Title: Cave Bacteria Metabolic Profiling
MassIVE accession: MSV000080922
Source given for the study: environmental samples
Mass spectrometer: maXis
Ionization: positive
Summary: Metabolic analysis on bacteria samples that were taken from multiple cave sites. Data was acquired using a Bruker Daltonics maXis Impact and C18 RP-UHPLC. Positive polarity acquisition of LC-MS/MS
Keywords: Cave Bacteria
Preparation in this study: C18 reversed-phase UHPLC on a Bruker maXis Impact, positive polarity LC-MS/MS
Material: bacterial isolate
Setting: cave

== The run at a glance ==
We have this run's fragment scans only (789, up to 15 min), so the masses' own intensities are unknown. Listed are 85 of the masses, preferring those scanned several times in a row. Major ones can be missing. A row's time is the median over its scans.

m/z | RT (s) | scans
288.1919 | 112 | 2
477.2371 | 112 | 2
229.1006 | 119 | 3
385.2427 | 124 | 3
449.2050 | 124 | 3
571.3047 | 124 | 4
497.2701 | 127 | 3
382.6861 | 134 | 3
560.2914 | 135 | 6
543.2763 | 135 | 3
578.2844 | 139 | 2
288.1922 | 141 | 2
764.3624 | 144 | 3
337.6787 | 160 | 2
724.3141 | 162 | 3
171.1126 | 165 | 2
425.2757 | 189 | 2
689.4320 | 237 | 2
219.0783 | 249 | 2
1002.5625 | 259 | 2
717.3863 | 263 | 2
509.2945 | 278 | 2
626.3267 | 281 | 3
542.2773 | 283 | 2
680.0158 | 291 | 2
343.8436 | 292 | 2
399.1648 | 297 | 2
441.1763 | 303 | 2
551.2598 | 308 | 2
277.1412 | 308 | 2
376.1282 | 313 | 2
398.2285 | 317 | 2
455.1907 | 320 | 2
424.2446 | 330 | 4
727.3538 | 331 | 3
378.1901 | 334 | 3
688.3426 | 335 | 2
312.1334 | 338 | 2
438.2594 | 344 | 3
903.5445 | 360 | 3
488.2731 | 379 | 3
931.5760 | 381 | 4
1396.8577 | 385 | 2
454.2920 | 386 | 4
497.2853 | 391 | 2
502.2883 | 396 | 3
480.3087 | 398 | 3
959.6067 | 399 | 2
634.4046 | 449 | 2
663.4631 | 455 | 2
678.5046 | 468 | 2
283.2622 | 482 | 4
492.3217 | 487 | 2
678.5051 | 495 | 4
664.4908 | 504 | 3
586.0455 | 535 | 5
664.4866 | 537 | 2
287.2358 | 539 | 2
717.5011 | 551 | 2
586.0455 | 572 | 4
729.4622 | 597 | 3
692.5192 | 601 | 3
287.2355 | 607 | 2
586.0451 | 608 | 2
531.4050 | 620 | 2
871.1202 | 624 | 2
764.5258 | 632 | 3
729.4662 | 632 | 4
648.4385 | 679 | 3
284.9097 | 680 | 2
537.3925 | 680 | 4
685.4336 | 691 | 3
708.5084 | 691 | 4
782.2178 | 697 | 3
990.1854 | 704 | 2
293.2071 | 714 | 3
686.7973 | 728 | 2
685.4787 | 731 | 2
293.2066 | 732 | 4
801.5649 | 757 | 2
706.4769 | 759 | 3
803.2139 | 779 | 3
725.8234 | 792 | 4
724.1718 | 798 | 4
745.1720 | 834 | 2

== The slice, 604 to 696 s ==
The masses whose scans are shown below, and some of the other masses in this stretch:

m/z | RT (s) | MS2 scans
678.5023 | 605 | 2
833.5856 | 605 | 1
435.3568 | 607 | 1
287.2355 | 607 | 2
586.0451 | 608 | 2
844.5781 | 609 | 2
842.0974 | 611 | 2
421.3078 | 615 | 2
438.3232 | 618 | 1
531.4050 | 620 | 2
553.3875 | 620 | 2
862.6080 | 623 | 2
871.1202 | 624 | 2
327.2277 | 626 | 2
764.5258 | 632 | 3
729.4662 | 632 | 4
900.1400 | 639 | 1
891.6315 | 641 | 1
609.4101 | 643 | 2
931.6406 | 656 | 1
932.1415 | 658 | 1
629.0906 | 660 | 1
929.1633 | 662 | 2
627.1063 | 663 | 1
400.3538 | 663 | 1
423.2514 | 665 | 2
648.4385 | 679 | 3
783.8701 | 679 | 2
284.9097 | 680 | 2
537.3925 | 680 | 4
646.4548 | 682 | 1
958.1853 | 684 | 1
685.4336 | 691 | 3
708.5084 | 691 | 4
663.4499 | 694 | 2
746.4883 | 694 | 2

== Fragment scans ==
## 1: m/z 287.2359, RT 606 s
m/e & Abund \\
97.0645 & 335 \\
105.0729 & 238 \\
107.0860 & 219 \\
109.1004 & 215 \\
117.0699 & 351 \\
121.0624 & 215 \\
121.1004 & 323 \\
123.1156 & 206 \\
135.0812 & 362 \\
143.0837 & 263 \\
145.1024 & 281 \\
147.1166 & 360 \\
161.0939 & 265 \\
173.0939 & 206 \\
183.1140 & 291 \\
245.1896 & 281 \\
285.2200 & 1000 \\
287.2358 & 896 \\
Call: Precursor loses C3H6 to 245.1896. Best ion formula, uncertain: C20H31O+.

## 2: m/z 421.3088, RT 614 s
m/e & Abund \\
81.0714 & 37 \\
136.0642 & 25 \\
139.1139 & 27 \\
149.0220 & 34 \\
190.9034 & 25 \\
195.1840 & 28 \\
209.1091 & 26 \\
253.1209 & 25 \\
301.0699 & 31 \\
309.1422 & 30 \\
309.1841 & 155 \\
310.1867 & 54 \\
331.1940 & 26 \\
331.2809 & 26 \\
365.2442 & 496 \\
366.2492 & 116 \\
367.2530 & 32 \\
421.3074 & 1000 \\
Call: Precursor loses C4H8 to 365.2442. By mass alone: 81.0714 C6H9+. Ranked ion formulas (unconfirmed): C22H46O5P+ 0.10. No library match.

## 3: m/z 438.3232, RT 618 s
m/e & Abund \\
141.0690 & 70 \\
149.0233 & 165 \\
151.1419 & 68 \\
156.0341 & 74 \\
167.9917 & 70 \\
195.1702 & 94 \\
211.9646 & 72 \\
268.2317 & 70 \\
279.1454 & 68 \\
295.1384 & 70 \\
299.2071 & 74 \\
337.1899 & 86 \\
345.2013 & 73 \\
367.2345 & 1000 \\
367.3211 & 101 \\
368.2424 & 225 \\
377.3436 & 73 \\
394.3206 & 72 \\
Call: Ranked ion formulas (unconfirmed): C25H44NO5+ 0.42. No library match.

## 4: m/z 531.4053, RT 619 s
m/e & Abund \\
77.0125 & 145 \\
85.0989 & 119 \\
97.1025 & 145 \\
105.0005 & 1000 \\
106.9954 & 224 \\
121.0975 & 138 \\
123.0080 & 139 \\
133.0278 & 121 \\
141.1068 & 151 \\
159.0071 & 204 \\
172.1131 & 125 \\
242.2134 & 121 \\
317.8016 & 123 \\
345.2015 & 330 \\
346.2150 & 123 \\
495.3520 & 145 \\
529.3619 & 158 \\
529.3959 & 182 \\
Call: Best ion formula, uncertain: C30H59O5S+.

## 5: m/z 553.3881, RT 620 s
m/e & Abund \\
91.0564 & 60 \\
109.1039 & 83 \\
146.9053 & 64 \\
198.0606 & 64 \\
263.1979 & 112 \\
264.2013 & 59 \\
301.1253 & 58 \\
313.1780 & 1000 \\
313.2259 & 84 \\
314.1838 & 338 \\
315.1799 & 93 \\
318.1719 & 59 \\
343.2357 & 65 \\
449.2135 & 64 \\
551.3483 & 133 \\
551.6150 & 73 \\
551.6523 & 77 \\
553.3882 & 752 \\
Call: Tentatively vitamin e succinate, Cc1c(C)c2c(c(C)c1OC(=O)CCC(=O)O)CCC(C)(CCCC(C)CCCC(C)CCCC(C)C)O2 or a related isomer (C33H54O5, [M+Na]+). A better scan would help confirm this.

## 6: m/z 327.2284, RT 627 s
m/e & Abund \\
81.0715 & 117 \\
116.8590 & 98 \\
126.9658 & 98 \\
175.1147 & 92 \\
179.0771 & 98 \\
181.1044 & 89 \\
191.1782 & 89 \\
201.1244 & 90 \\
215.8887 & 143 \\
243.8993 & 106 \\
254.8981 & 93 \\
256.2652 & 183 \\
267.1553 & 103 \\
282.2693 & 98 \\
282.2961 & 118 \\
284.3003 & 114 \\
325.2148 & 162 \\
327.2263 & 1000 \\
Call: Best ion formula, uncertain: C20H32NaO2+. Another ion of the same compound would help confirm this.

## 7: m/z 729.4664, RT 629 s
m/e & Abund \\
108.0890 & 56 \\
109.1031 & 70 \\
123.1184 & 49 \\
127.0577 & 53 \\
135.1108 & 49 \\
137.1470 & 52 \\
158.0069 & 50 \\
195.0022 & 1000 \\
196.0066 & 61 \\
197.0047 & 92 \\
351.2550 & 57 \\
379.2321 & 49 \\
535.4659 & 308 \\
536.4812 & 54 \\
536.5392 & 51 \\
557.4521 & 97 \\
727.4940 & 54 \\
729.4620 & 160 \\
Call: Likely formula C37H71O10P ([M+Na]+, ion C37H71NaO10P+). Likely class: Glycerophospholipids.

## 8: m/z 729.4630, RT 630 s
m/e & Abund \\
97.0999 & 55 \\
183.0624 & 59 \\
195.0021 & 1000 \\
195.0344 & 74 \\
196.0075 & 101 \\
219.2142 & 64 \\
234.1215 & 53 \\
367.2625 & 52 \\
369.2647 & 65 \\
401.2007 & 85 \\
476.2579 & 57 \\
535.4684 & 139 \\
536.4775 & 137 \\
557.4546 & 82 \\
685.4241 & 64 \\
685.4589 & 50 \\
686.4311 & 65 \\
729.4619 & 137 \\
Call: Best ion formula, uncertain: C37H71NaO10P+.

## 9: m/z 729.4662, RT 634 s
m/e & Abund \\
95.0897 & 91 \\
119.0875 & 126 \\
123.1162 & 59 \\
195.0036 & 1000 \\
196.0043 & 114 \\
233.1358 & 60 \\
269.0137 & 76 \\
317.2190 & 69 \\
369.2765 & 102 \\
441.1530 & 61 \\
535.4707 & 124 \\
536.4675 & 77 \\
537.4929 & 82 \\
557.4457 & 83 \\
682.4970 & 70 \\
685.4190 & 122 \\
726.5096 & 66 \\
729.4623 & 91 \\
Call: Likely formula C37H71O10P ([M+Na]+, ion C37H71NaO10P+). Likely class: Glycerophospholipids.

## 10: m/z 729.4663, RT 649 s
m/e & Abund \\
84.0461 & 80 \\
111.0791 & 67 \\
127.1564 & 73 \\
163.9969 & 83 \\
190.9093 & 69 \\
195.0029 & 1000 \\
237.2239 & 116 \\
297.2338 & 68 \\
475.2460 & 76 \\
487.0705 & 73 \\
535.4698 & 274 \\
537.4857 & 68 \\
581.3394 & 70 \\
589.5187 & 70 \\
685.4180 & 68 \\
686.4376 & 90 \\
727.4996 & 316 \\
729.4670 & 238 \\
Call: Best ion formula, uncertain: C37H71NaO10P+.

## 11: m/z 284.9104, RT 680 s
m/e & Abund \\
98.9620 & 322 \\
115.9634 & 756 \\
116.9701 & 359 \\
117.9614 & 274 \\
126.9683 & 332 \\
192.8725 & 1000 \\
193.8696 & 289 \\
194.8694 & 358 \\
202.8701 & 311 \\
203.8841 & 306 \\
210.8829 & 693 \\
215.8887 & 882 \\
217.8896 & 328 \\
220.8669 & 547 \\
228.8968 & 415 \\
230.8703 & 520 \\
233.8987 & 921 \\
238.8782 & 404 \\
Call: Reads as inorganic or metal-containing ion.

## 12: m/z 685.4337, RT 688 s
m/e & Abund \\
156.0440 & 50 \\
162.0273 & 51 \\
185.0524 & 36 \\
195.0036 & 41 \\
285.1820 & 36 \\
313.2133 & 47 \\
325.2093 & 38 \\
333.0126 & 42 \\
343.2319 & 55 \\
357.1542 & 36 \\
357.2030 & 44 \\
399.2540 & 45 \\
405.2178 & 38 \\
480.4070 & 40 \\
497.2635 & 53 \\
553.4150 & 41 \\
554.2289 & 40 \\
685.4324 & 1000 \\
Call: Best ion formula, uncertain: C42H63NaO4P+. Another ion of the same compound would help confirm this.

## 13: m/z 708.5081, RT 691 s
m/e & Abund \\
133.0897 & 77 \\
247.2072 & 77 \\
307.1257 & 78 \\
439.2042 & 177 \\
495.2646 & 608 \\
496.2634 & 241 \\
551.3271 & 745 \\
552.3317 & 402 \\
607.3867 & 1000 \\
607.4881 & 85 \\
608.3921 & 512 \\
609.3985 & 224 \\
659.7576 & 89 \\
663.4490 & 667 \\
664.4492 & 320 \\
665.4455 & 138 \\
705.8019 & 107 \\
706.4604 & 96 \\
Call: Precursor loses C2H7N to 663.4490. Ranked ion formulas (unconfirmed): C40H70NO9+ 0.14. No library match.

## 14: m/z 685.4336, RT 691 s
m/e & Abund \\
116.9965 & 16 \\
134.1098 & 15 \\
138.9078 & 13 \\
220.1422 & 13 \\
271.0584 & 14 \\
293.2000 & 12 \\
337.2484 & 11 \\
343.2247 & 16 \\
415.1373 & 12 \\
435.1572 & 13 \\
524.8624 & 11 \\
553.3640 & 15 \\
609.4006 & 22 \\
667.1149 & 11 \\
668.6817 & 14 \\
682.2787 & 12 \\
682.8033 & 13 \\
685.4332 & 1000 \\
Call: Composition C42H63NaO4P+; not identified further. Another ion of the same compound would help confirm this.

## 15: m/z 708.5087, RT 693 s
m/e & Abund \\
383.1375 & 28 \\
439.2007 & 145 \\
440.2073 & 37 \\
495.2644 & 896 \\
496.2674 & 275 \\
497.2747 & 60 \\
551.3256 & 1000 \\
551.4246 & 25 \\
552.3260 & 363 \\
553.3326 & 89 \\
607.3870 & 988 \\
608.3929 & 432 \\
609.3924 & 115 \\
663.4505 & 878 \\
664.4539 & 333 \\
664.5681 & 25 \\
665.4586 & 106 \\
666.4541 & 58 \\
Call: Precursor loses C2H7N to 663.4505. Ranked ion formulas (unconfirmed): C40H70NO9+ 0.08. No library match.

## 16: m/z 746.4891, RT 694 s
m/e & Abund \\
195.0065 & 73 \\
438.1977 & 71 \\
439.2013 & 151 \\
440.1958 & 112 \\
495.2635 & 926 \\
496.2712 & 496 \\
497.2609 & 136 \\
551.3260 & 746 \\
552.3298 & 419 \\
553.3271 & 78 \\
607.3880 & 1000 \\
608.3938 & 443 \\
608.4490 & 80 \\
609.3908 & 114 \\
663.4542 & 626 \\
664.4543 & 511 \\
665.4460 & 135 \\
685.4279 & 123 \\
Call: No confident formula. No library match.

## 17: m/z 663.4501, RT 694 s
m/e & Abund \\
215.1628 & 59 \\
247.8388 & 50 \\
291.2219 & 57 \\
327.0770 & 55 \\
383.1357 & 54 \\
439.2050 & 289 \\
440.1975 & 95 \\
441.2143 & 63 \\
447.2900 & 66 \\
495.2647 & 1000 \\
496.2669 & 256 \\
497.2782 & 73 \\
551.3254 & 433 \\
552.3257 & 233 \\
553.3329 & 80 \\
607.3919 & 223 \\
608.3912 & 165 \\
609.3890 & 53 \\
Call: Tentative: Tris(2,4-di-tert-butylphenyl)phosphate (C42H63O4P, [M+H]+), c1(OP(=O)(Oc2ccc(C(C)(C)C)cc2C(C)(C)C)Oc2ccc(C(C)(C)C)cc2C(C)(C)C)ccc(C(C)(C)C)cc1C(C)(C)C, or a close isomer. Compound class: Organic phosphoric acids and derivatives.

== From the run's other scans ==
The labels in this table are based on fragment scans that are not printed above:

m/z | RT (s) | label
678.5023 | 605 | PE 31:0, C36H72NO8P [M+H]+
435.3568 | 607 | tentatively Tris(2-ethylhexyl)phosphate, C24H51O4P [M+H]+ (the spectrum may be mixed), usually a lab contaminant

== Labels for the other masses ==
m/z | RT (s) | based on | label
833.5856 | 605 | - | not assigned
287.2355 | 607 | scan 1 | tentatively C20H31O+
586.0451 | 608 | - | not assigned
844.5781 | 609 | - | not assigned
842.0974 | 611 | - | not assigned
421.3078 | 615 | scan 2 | not assigned
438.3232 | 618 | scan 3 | not assigned
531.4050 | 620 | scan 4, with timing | tentatively C30H59O5S+, though it may just be [M+H]+ of the molecule that gives 553.3875 (tentatively vitamin e succinate or an isomer)
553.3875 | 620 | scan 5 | tentatively vitamin e succinate or an isomer, C33H54O5 [M+Na]+
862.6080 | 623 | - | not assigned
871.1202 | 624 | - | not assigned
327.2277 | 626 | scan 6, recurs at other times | tentatively C20H32NaO2+ (perhaps background, or a peak's tail)
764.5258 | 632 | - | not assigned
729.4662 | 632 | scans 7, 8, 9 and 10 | probably C37H71O10P [M+Na]+
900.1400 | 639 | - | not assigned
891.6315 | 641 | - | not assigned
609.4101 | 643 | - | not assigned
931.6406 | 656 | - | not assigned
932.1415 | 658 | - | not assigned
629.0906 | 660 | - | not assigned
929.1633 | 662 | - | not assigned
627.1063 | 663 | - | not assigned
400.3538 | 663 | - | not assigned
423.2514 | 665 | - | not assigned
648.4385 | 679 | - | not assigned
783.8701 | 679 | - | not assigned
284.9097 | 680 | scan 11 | probably an inorganic or metal-containing ion
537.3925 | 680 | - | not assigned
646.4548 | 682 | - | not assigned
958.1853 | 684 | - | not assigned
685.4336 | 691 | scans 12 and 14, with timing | probably [M+Na]+ of the molecule that gives 663.4499 (tentatively Tris(2,4-di-tert-butylphenyl)phosphate or an isomer), usually a lab contaminant
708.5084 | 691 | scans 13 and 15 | not assigned
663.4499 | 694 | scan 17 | tentatively Tris(2,4-di-tert-butylphenyl)phosphate or an isomer, C42H63O4P [M+H]+, usually a lab contaminant
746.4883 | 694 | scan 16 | not assigned

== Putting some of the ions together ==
- At 694 s, 2 masses probably come from one molecule, tentatively Tris(2,4-di-tert-butylphenyl)phosphate or an isomer (C42H63O4P), usually a lab contaminant: 663.4499 [M+H]+ and 685.4336 [M+Na]+.